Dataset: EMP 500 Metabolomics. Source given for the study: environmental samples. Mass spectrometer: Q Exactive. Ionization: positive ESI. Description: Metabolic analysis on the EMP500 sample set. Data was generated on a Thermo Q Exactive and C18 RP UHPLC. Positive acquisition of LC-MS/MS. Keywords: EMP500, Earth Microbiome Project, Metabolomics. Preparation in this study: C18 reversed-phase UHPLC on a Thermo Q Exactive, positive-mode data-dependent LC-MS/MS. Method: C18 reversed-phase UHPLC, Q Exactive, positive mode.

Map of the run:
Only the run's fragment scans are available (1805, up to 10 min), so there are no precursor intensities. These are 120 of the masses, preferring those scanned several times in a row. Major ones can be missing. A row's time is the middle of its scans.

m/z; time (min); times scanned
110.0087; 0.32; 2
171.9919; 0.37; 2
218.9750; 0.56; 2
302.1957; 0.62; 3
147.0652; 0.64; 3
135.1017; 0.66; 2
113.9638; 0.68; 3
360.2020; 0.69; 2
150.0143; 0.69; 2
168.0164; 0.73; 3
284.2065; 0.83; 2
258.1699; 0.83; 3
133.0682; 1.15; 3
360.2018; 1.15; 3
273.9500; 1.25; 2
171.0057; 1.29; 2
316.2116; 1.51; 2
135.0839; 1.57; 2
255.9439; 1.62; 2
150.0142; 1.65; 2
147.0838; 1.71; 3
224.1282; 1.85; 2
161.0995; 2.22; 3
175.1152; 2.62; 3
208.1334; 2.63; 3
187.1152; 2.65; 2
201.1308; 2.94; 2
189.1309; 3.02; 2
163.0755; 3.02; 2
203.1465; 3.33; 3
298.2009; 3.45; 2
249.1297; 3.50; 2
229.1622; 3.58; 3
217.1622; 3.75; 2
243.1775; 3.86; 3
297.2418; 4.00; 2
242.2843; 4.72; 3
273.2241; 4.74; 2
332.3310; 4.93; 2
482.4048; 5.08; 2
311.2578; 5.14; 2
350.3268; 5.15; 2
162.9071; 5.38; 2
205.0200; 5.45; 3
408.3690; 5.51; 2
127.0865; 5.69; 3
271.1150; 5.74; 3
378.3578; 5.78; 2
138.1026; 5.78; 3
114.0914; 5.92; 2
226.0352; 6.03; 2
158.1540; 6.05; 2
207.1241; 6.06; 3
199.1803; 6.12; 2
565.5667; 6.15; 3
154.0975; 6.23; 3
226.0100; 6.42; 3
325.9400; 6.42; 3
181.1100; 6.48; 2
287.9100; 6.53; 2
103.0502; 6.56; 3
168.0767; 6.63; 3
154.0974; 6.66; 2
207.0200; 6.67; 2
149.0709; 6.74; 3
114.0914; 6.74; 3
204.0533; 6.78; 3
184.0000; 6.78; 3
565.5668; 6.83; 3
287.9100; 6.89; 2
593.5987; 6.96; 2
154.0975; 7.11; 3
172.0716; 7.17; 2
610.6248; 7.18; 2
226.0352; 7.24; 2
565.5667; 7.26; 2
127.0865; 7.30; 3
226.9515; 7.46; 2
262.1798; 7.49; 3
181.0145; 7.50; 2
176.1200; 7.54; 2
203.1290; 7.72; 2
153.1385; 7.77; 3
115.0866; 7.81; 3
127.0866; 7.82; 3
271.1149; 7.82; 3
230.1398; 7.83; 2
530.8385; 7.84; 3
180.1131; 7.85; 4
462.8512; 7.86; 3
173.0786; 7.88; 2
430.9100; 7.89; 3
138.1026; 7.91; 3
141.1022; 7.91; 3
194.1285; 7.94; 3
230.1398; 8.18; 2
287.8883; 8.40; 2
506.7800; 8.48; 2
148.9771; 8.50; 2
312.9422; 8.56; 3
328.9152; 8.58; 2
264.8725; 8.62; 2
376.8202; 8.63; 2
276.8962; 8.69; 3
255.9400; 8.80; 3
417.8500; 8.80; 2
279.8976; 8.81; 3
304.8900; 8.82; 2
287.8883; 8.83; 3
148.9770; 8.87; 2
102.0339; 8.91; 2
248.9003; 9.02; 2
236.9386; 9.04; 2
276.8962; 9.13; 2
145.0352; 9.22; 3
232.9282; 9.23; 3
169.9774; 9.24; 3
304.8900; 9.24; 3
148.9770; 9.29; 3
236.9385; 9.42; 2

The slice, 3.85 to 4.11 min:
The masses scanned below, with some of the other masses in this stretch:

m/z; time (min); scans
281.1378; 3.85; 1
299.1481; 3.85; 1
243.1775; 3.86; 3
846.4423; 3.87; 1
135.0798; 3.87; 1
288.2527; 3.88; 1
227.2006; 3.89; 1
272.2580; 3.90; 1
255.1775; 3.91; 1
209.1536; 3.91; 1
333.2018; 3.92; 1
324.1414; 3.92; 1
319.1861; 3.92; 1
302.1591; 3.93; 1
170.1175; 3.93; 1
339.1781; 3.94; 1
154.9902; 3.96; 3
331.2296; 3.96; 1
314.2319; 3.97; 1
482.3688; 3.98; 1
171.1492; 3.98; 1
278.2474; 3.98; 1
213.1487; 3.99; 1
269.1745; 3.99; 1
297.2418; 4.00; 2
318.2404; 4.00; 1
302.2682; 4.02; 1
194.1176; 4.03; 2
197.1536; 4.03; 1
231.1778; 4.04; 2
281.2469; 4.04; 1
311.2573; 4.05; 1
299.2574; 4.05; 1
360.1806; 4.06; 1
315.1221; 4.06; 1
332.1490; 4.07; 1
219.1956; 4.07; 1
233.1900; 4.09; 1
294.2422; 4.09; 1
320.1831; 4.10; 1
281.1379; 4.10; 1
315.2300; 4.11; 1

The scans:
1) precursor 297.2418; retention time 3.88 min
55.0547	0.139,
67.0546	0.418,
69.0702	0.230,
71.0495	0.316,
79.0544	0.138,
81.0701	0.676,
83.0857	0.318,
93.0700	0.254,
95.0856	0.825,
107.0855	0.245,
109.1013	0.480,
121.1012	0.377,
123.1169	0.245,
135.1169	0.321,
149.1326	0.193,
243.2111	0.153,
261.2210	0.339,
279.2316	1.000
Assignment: Ion formula C18H33O3+; adduct and structure open. (p = 1.00).
Annotated peaks: 55.0547 C4H7+; 67.0546 C5H7+; 69.0702 C5H9+; 71.0495 C4H7O+; 79.0544 C6H7+; 81.0701 C6H9+; 83.0857 C6H11+; 93.0700 C7H9+; 95.0856 C7H11+; 107.0855 C8H11+; 109.1013 C8H13+; 121.1012 C9H13+; 123.1169 C9H15+; 135.1169 C10H15+; 149.1326 C11H17+; 243.2111 C18H27+ loss of 3 H2O; 261.2210 C18H29O+ loss of 2 H2O; 279.2316 C18H31O2+ loss of H2O

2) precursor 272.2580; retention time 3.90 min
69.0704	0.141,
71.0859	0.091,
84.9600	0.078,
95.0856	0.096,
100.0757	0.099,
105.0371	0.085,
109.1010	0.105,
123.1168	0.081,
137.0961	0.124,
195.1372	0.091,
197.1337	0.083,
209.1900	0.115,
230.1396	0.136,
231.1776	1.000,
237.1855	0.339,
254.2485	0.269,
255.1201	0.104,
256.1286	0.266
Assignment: Ion formula C16H34NO2+; adduct and structure open.

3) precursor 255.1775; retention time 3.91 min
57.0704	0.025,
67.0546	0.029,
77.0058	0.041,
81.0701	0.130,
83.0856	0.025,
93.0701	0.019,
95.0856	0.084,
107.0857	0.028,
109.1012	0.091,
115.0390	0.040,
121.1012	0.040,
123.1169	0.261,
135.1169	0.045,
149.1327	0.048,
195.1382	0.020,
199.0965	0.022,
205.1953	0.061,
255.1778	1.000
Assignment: Ion formula probably C15H27OS+. (p = 0.76).
Annotated peaks: 57.0704 C4H9+; 67.0546 C5H7+; 77.0058 C2H5OS+; 81.0701 C6H9+; 83.0856 C6H11+; 93.0701 C7H9+; 95.0856 C7H11+; 107.0857 C8H11+; 109.1012 C8H13+; 121.1012 C9H13+; 123.1169 C9H15+; 135.1169 C10H15+; 149.1327 C11H17+; 205.1953 C15H25+ loss of H2OS; 255.1778 precursor

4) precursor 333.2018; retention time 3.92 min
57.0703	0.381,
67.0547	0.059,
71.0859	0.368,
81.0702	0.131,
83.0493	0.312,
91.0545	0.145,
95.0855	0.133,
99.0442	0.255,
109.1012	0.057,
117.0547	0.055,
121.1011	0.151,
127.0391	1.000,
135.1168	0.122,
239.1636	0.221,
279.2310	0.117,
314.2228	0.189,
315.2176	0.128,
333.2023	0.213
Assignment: Likely formula C18H30O4 ([M+Na]+, ion C18H30NaO4+). This scan alone may not settle the call. (p = 0.72).
Annotated peaks: 57.0703 C4H9+; 67.0547 C5H7+; 71.0859 C5H11+; 81.0702 C6H9+; 83.0493 C5H7O+; 91.0545 C7H7+; 95.0855 C7H11+; 99.0442 C5H7O2+; 109.1012 C8H13+; 117.0547 C5H9O3+; 121.1011 C9H13+; 127.0391 C6H7O3+; 135.1168 C10H15+; 239.1636 C14H23O3+ loss of C4H7NaO; 333.2023 precursor

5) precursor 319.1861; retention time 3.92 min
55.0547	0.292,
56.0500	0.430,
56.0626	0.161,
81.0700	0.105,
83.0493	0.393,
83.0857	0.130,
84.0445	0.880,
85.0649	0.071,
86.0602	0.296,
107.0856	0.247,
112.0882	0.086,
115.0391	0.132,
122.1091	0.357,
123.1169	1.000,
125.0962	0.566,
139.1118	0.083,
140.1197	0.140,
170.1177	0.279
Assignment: Likely formula C14H23NO6 ([M+NH4]+, ion C14H27N2O6+). This ion alone may not settle the call. (p = 0.82).
Annotated peaks: 55.0547 C4H7+; 56.0500 C3H6N+; 81.0700 C6H9+; 83.0493 C5H7O+; 83.0857 C6H11+; 84.0445 C4H6NO+; 85.0649 C5H9O+; 86.0602 C4H8NO+; 107.0856 C8H11+; 115.0391 C5H7O3+; 123.1169 C9H15+; 125.0962 C8H13O+; 139.1118 C9H15O+; 170.1177 C9H16NO2+

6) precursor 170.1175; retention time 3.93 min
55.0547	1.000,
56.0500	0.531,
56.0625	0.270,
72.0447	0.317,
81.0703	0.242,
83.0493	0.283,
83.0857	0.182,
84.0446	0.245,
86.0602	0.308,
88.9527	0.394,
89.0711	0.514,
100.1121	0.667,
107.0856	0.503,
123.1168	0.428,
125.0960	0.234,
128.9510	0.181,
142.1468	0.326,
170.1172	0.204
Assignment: Likely formula C9H15NO2 ([M+H]+, ion C9H16NO2+). (p = 0.82).
Annotated peaks: 55.0547 C4H7+; 56.0500 C3H6N+; 72.0447 C3H6NO+ loss of C6H10O; 81.0703 C6H9+ loss of C3H7NO2; 83.0493 C5H7O+ loss of C4H9NO; 83.0857 C6H11+ loss of C3H5NO2; 84.0446 C4H6NO+ loss of C5H10O; 86.0602 C4H8NO+ loss of C5H8O; 100.1121 C6H14N+ loss of C3H2O2; 107.0856 C8H11+ loss of CH5NO2; 125.0960 C8H13O+ loss of CH3NO; 170.1172 precursor

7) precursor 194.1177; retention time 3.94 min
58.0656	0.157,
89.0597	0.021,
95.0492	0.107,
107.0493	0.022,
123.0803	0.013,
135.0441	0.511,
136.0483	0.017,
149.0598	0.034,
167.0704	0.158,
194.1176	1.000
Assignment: Ion formula C11H16NO2+; adduct and structure open. (p = 0.97).
Annotated peaks: 58.0656 C3H8N+; 95.0492 C6H7O+ loss of C5H9NO; 107.0493 C7H7O+ loss of C4H9NO; 135.0441 C8H7O2+ loss of C3H9N; 149.0598 C9H9O2+ loss of C2H7N; 194.1176 precursor

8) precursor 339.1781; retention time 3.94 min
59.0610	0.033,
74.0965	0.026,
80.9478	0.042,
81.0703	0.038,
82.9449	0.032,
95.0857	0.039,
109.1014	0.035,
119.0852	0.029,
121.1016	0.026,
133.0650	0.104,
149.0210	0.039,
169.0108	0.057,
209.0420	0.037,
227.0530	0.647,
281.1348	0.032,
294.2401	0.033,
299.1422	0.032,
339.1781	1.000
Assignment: Likely formula C16H28O6 ([M+Na]+, ion C16H28NaO6+). (p = 0.88).
Annotated peaks: 81.0703 C6H9+; 95.0857 C7H11+; 109.1014 C8H13+; 119.0852 C9H11+; 121.1016 C9H13+; 133.0650 C9H9O+; 149.0210 C6H6NaO3+; 169.0108 C5H6NaO5+; 209.0420 C8H10NaO5+; 227.0530 C8H12NaO6+; 281.1348 C13H22NaO5+ loss of C3H6O; 339.1781 precursor

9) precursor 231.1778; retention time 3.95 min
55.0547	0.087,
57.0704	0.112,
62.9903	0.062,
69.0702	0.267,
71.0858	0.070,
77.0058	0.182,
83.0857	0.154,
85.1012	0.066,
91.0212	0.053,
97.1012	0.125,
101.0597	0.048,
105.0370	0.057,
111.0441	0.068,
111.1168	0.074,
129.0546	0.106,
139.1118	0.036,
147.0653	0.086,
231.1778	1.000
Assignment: Likely formula C13H26OS ([M+H]+, ion C13H27OS+). (p = 0.75).
Annotated peaks: 55.0547 C4H7+; 57.0704 C4H9+; 62.9903 CH3OS+; 69.0702 C5H9+; 71.0858 C5H11+; 77.0058 C2H5OS+; 83.0857 C6H11+; 85.1012 C6H13+; 91.0212 C3H7OS+; 97.1012 C7H13+; 105.0370 C4H9OS+; 111.1168 C8H15+; 139.1118 C9H15O+; 231.1778 precursor
Possible structures for C13H26OS [M+H]+ (probability): 0.10 1-sulfinyltridecane, CCCCCCCCCCCCC=S=O; 0.90 something else

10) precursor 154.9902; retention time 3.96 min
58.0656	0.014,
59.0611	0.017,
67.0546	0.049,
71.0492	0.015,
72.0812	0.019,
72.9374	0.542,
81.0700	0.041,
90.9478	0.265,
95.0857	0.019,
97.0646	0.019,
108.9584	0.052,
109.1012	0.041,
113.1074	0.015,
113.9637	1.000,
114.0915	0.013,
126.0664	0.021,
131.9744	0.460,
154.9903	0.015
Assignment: Reads as inorganic or metal-containing ion. (p = 0.80)

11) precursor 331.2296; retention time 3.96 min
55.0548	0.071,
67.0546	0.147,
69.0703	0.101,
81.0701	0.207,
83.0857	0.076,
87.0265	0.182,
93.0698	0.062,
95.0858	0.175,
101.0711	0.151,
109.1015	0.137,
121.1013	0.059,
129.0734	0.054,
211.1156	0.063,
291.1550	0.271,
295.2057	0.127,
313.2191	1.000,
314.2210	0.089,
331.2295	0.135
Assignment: Likely formula C18H34O3S ([M+H]+, ion C18H35O3S+). (p = 0.77).
Annotated peaks: 55.0548 C4H7+; 67.0546 C5H7+; 69.0703 C5H9+; 81.0701 C6H9+; 83.0857 C6H11+; 87.0265 C4H7S+; 93.0698 C7H9+; 95.0858 C7H11+; 109.1015 C8H13+; 121.1013 C9H13+; 129.0734 C7H13S+; 313.2191 C18H33O2S+ loss of H2O; 331.2295 precursor
Possible structures for C18H34O3S [M+H]+ (probability): 0.07 O=C(O)CCCCCCCC1CCC(CCCCCCO)S1 (in silico); 0.04 8-[3-[(2R)-2-hydroxyoctyl]thiiran-2-yl]octanoic acid, CCCCCCC(O)CC1SC1CCCCCCCC(=O)O; 0.89 something else

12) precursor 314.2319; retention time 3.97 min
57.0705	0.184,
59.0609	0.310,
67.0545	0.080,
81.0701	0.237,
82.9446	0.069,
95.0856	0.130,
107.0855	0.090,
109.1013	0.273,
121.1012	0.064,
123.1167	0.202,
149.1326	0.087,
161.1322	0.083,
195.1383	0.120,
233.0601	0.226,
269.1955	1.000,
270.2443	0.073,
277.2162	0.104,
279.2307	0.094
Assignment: Ion formula C17H32NO4+; adduct and structure open. This scan alone may not settle the call. Much of the strong signal is not assigned to this ion.

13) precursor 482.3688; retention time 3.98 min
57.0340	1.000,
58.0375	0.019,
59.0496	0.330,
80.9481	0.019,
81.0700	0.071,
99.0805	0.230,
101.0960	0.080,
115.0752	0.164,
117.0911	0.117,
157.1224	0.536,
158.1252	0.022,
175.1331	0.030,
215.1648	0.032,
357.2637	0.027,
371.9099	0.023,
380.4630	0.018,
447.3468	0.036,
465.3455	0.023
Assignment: Likely formula C24H48O8 ([M+NH4]+, ion C24H52NO8+). (p = 0.87).
Annotated peaks: 57.0340 C3H5O+; 59.0496 C3H7O+; 81.0700 C6H9+; 99.0805 C6H11O+; 101.0960 C6H13O+; 115.0752 C6H11O2+; 117.0911 C6H13O2+; 157.1224 C9H17O2+
Possible structures for C24H48O8 [M+NH4]+ (probability): 0.22 C=CCOCC(C)OCC(C)OCC(C)OCC(C)OCC(C)OCC(C)OCC(C)O (in silico); 0.78 something else

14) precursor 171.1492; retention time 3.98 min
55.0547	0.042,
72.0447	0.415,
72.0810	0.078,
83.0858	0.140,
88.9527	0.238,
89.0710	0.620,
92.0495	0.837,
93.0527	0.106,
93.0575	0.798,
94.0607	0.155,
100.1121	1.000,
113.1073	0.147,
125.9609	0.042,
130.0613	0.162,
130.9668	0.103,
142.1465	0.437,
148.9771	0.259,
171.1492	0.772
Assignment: Likely formula C9H18N2O ([M+H]+, ion C9H19N2O+). (p = 0.94).
Annotated peaks: 55.0547 C4H7+; 72.0447 C3H6NO+ loss of C6H13N; 72.0810 C4H10N+ loss of C5H9NO; 83.0858 C6H11+ loss of C3H8N2O; 89.0710 C3H9N2O+ loss of C6H10; 92.0495 C6H6N+; 93.0575 C6H7N+•; 100.1121 C6H14N+ loss of C3H5NO; 113.1073 C6H13N2+ loss of C3H6O; 171.1492 precursor

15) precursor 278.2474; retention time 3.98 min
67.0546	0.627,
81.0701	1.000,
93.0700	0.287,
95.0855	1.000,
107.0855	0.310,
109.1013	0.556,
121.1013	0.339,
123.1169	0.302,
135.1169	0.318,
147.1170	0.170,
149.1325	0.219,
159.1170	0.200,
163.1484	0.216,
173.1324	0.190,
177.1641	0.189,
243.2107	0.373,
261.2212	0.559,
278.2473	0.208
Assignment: Ion formula C18H32NO+; adduct and structure open. (p = 0.98).
Annotated peaks: 67.0546 C5H7+; 81.0701 C6H9+; 93.0700 C7H9+; 95.0855 C7H11+; 107.0855 C8H11+; 109.1013 C8H13+; 121.1013 C9H13+; 123.1169 C9H15+; 135.1169 C10H15+; 147.1170 C11H15+; 149.1325 C11H17+; 163.1484 C12H19+; 177.1641 C13H21+; 243.2107 C18H27+ loss of H2O + NH3; 261.2212 C18H29O+ loss of NH3; 278.2473 precursor

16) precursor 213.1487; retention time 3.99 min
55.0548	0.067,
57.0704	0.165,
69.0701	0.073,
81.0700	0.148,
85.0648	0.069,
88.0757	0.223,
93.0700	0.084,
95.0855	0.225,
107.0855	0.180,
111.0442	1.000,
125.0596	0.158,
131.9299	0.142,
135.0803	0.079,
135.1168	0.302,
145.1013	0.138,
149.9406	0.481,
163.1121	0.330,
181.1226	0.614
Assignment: Likely formula C12H20O3 ([M+H]+, ion C12H21O3+). (p = 0.94).
Annotated peaks: 55.0548 C4H7+; 57.0704 C4H9+; 69.0701 C5H9+; 81.0700 C6H9+; 85.0648 C5H9O+; 93.0700 C7H9+; 95.0855 C7H11+; 107.0855 C8H11+; 111.0442 C6H7O2+; 125.0596 C7H9O2+ loss of C5H12O; 135.0803 C9H11O+; 135.1168 C10H15+ loss of C2H6O3; 145.1013 C11H13+; 163.1121 C11H15O+; 181.1226 C11H17O2+ loss of CH4O
Possible structures for C12H20O3 [M+H]+ (probability): 0.06 3-hexylidene-4-methoxy-5-methyloxolan-2-one, CCCCCC=C1C(=O)OC(C)C1OC; 0.04 3-hexan-2-yl-4-(methoxymethyl)-2H-furan-5-one, CCCCC(C)C1=C(COC)C(=O)OC1; 0.04 5-methoxy-3,4-dimethyl-5-pentylfuran-2-one, CCCCCC1(OC)OC(=O)C(C)=C1C; 0.86 something else

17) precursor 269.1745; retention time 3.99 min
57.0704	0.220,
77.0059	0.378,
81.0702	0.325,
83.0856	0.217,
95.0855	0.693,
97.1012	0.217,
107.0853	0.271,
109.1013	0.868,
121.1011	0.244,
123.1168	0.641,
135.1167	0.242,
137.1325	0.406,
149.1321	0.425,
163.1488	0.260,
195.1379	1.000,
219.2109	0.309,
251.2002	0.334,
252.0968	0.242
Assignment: Likely formula C15H24O4 ([M+H]+, ion C15H25O4+). This scan alone may not settle the call. (p = 0.80).
Annotated peaks: 57.0704 C4H9+; 81.0702 C6H9+; 83.0856 C6H11+; 95.0855 C7H11+; 97.1012 C7H13+; 107.0853 C8H11+; 109.1013 C8H13+; 121.1011 C9H13+; 123.1168 C9H15+; 135.1167 C10H15+; 137.1325 C10H17+; 149.1321 C11H17+; 163.1488 C12H19+; 195.1379 C12H19O2+ loss of C3H6O2

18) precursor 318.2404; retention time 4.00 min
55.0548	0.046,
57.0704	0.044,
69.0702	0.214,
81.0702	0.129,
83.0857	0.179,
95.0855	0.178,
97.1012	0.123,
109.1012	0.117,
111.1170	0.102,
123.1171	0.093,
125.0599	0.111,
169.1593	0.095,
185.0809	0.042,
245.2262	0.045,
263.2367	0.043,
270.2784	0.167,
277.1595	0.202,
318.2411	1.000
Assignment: Fragments with one fitting formula: 169.1593 C11H21O+, 125.0599 C7H9O2+, 123.1171 C9H15+, 111.1170 C8H15+, 109.1012 C8H13+, 97.1012 C7H13+, 95.0855 C7H11+, 83.0857 C6H11+, 81.0702 C6H9+, 69.0702 C5H9+, 57.0704 C4H9+, 55.0548 C4H7+.

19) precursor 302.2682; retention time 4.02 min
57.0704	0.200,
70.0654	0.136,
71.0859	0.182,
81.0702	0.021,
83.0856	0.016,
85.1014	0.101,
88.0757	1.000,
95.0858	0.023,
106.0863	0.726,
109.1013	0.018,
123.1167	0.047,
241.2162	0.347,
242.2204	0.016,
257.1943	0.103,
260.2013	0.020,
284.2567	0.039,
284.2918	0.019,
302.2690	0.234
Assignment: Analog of Lauryl diethanolamide (CCCCCCCCCCCC(=O)N(CCO)CCO); mass difference +14.0157, +CH2. So [M+H]+ of C17H35NO3. Likely change: one more CH2 (methylated form or homolog). The formula is firmer than the structure.
Annotated peaks: 57.0704 C4H9+; 70.0654 C4H8N+; 71.0859 C5H11+; 81.0702 C6H9+; 83.0856 C6H11+; 85.1014 C6H13+; 88.0757 C4H10NO+; 95.0858 C7H11+; 106.0863 C4H12NO2+; 109.1013 C8H13+; 123.1167 C9H15+; 241.2162 C15H29O2+ loss of C2H7NO; 302.2690 precursor

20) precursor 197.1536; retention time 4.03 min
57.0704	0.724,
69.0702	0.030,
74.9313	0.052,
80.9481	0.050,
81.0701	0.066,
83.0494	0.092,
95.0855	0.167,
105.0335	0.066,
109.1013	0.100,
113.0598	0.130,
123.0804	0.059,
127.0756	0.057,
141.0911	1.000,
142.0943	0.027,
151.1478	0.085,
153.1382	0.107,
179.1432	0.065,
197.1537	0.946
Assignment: Ion formula C12H21O2+; adduct and structure open. (p = 1.00).
Annotated peaks: 57.0704 C4H9+; 81.0701 C6H9+; 83.0494 C5H7O+; 95.0855 C7H11+; 109.1013 C8H13+ loss of C4H8O2; 113.0598 C6H9O2+ loss of C6H12; 123.0804 C8H11O+ loss of C4H10O; 127.0756 C7H11O2+ loss of C5H10; 141.0911 C8H13O2+ loss of C4H8; 151.1478 C11H19+ loss of CH2O2; 179.1432 C12H19O+ loss of H2O; 197.1537 precursor

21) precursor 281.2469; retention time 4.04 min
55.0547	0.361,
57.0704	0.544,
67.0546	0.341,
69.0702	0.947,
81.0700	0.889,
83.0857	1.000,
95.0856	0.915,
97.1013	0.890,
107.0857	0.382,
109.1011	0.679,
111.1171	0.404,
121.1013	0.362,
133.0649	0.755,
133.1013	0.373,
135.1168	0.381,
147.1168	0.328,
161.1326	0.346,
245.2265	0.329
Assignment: Ion formula C18H33O2+; adduct and structure open. (p = 1.00).
Annotated peaks: 55.0547 C4H7+; 57.0704 C4H9+; 67.0546 C5H7+; 69.0702 C5H9+; 81.0700 C6H9+; 83.0857 C6H11+; 95.0856 C7H11+; 97.1013 C7H13+; 107.0857 C8H11+; 109.1011 C8H13+; 111.1171 C8H15+; 121.1013 C9H13+; 133.1013 C10H13+; 135.1168 C10H15+; 147.1168 C11H15+; 245.2265 C18H29+ loss of 2 H2O

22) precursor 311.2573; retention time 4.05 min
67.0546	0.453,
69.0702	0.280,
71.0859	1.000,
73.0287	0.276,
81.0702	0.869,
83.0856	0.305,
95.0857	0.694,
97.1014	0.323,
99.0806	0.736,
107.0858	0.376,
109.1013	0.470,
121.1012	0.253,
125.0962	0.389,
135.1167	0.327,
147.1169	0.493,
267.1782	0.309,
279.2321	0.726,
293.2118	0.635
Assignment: Tentatively the lipid FA 18:2;O methyl ester (C19H34O3, [M+H]+). (p = 0.64).
Annotated peaks: 67.0546 C5H7+; 69.0702 C5H9+; 71.0859 C5H11+; 73.0287 C3H5O2+; 81.0702 C6H9+; 83.0856 C6H11+; 95.0857 C7H11+; 97.1014 C7H13+; 99.0806 C6H11O+; 107.0858 C8H11+; 109.1013 C8H13+; 121.1012 C9H13+; 125.0962 C8H13O+; 135.1167 C10H15+; 147.1169 C11H15+; 279.2321 C18H31O2+ loss of CH4O

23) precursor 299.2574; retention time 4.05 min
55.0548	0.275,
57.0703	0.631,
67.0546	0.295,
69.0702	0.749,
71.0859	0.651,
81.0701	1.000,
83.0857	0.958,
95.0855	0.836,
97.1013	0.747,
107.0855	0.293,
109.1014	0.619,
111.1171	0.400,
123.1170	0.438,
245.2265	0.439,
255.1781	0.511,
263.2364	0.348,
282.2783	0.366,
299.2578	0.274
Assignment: Ion formula C18H35O3+; adduct and structure open. (p = 1.00).
Annotated peaks: 55.0548 C4H7+; 57.0703 C4H9+; 67.0546 C5H7+; 69.0702 C5H9+; 71.0859 C5H11+; 81.0701 C6H9+; 83.0857 C6H11+; 95.0855 C7H11+; 97.1013 C7H13+; 107.0855 C8H11+; 109.1014 C8H13+; 111.1171 C8H15+; 123.1170 C9H15+; 245.2265 C18H29+ loss of 3 H2O; 263.2364 C18H31O+ loss of 2 H2O; 299.2578 precursor

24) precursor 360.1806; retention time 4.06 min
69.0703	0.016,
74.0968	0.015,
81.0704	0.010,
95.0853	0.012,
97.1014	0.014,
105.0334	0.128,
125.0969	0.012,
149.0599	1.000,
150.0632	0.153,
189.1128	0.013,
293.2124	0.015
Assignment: Ion formula probably C20H26NO5+. (p = 0.53).
Annotated peaks: 105.0334 C7H5O+; 149.0599 C9H9O2+

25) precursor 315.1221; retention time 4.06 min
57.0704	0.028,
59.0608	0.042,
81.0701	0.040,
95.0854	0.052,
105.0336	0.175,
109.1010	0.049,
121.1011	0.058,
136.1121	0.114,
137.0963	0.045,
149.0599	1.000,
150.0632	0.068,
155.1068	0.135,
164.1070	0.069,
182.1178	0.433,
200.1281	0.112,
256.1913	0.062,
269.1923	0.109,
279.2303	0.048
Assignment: [M+H]+ of C18H18O5, probably Diethylene glycol dibenzoate, O=C(OCCOCCOC(=O)c1ccccc1)c1ccccc1. (p = 0.83).
Annotated peaks: 81.0701 C6H9+; 95.0854 C7H11+; 105.0336 C7H5O+ benzoyl; 109.1010 C8H13+; 121.1011 C9H13+; 137.0963 C9H13O+; 149.0599 C9H9O2+ (piece *CCOC(=O)c1ccccc1)
Possible structures for C18H18O5 [M+H]+ (probability): 0.83 Diethylene glycol dibenzoate, O=C(OCCOCCOC(=O)c1ccccc1)c1ccccc1; 0.17 something else

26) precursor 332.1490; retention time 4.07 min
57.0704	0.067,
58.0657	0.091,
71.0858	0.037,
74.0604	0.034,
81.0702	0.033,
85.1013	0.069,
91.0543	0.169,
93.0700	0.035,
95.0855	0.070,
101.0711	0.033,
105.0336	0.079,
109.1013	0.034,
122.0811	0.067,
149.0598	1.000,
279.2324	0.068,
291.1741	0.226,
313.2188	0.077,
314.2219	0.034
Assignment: Appears at about the same time as scan 25, and together they fit one molecule, C18H18O5, as [M+H]+ there and [M+NH4]+ here. That would make the ion C18H22NO5+.
Annotated peaks: 57.0704 C4H9+; 85.1013 C6H13+; 91.0543 C7H7+; 95.0855 C7H11+; 105.0336 C7H5O+; 149.0598 C9H9O2+
Possible structures for C18H18O5 [M+NH4]+ (probability): 0.30 Diethylene glycol dibenzoate, O=C(OCCOCCOC(=O)c1ccccc1)c1ccccc1; 0.04 2-phenyl-2-[(2-phenyl-1,3-dioxolan-2-yl)oxy]-1,3-dioxolane, c1ccc(C2(OC3(c4ccccc4)OCCO3)OCCO2)cc1; 0.66 something else

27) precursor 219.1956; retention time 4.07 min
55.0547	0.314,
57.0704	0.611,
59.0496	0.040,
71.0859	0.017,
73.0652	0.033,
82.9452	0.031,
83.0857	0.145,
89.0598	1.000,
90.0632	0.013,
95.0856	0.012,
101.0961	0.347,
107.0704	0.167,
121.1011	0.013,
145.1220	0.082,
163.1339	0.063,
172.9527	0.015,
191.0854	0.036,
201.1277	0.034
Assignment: [M+H]+ of C12H26O3, probably 1-[2-(2-butoxyethoxy)ethoxy]butane, CCCCOCCOCCOCCCC. (p = 0.72).
Annotated peaks: 55.0547 C4H7+; 57.0704 C4H9+ (piece *CCCC); 83.0857 C6H11+; 101.0961 C6H13O+ (piece *CCOCCCC); 107.0704 C4H11O3+; 145.1220 C8H17O2+ (piece *CCOCCOCCCC); 163.1339 C8H19O3+ (piece *OCCOCCOCCCC)
Possible structures for C12H26O3 [M+H]+ (probability): 0.72 1-[2-(2-butoxyethoxy)ethoxy]butane, CCCCOCCOCCOCCCC; 0.28 something else

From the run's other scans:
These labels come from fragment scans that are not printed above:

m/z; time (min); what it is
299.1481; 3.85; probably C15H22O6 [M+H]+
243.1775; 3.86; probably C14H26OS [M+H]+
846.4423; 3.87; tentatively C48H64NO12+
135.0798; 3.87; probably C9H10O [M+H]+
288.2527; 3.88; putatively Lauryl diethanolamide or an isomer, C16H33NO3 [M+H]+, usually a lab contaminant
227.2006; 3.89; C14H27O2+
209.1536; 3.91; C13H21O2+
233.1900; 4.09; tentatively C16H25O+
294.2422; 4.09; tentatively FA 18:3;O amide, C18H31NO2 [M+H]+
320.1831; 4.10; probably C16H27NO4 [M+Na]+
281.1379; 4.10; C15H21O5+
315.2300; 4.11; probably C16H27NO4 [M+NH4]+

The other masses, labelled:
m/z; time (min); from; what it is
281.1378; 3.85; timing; probably [M+H-H2O]+ of the molecule that gives 299.1481 (C15H22O6)
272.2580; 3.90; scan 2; probably C16H34NO2+
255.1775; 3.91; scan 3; tentatively C15H27OS+
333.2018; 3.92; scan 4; probably C18H30O4 [M+Na]+
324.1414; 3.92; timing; probably [M+Na]+ of the molecule that gives 319.1861 (C14H23NO6)
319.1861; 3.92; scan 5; probably C14H23NO6 [M+NH4]+
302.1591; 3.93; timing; probably [M+H]+ of the molecule that gives 319.1861 (C14H23NO6)
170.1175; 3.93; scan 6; probably C9H15NO2 [M+H]+
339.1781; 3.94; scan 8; probably C16H28O6 [M+Na]+
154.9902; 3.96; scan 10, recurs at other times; probably an inorganic or metal-containing ion (perhaps background, or a peak's tail)
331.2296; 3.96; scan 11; probably C18H34O3S [M+H]+
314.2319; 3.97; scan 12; probably C17H32NO4+ (the spectrum may be mixed)
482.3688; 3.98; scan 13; probably C24H48O8 [M+NH4]+
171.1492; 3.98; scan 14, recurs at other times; probably C9H18N2O [M+H]+ (perhaps background, or a peak's tail)
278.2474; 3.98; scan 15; C18H32NO+
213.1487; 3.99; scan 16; probably C12H20O3 [M+H]+
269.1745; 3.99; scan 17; probably C15H24O4 [M+H]+
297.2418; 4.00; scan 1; C18H33O3+
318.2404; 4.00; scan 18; unknown
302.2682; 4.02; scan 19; probably C17H35NO3 [M+H]+
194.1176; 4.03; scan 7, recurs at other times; C11H16NO2+ (perhaps background, or a peak's tail)
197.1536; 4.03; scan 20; C12H21O2+
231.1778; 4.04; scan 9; probably C13H26OS [M+H]+
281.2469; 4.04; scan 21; C18H33O2+
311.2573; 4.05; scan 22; tentatively FA 18:2;O methyl ester, C19H34O3 [M+H]+
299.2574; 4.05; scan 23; C18H35O3+
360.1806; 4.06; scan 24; tentatively C20H26NO5+
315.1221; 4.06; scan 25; likely Diethylene glycol dibenzoate, C18H18O5 [M+H]+, usually a lab contaminant
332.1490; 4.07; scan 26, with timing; probably [M+NH4]+ of the molecule that gives 315.1221 (likely Diethylene glycol dibenzoate), usually a lab contaminant
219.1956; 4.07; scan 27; likely 1-[2-(2-butoxyethoxy)ethoxy]butane, C12H26O3 [M+H]+, usually a lab contaminant

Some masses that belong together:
- At 3.85 min, 2 masses probably come from one molecule, C15H22O6: 299.1481 [M+H]+ and 281.1378 [M+H-H2O]+.
- At 3.92 min, 3 masses probably come from one molecule, C14H23NO6: 319.1861 [M+NH4]+, 302.1591 [M+H]+ and 324.1414 [M+Na]+.
- At 4.06 min, 2 masses probably come from one molecule, likely Diethylene glycol dibenzoate (C18H18O5), usually a lab contaminant: 315.1221 [M+H]+ and 332.1490 [M+NH4]+.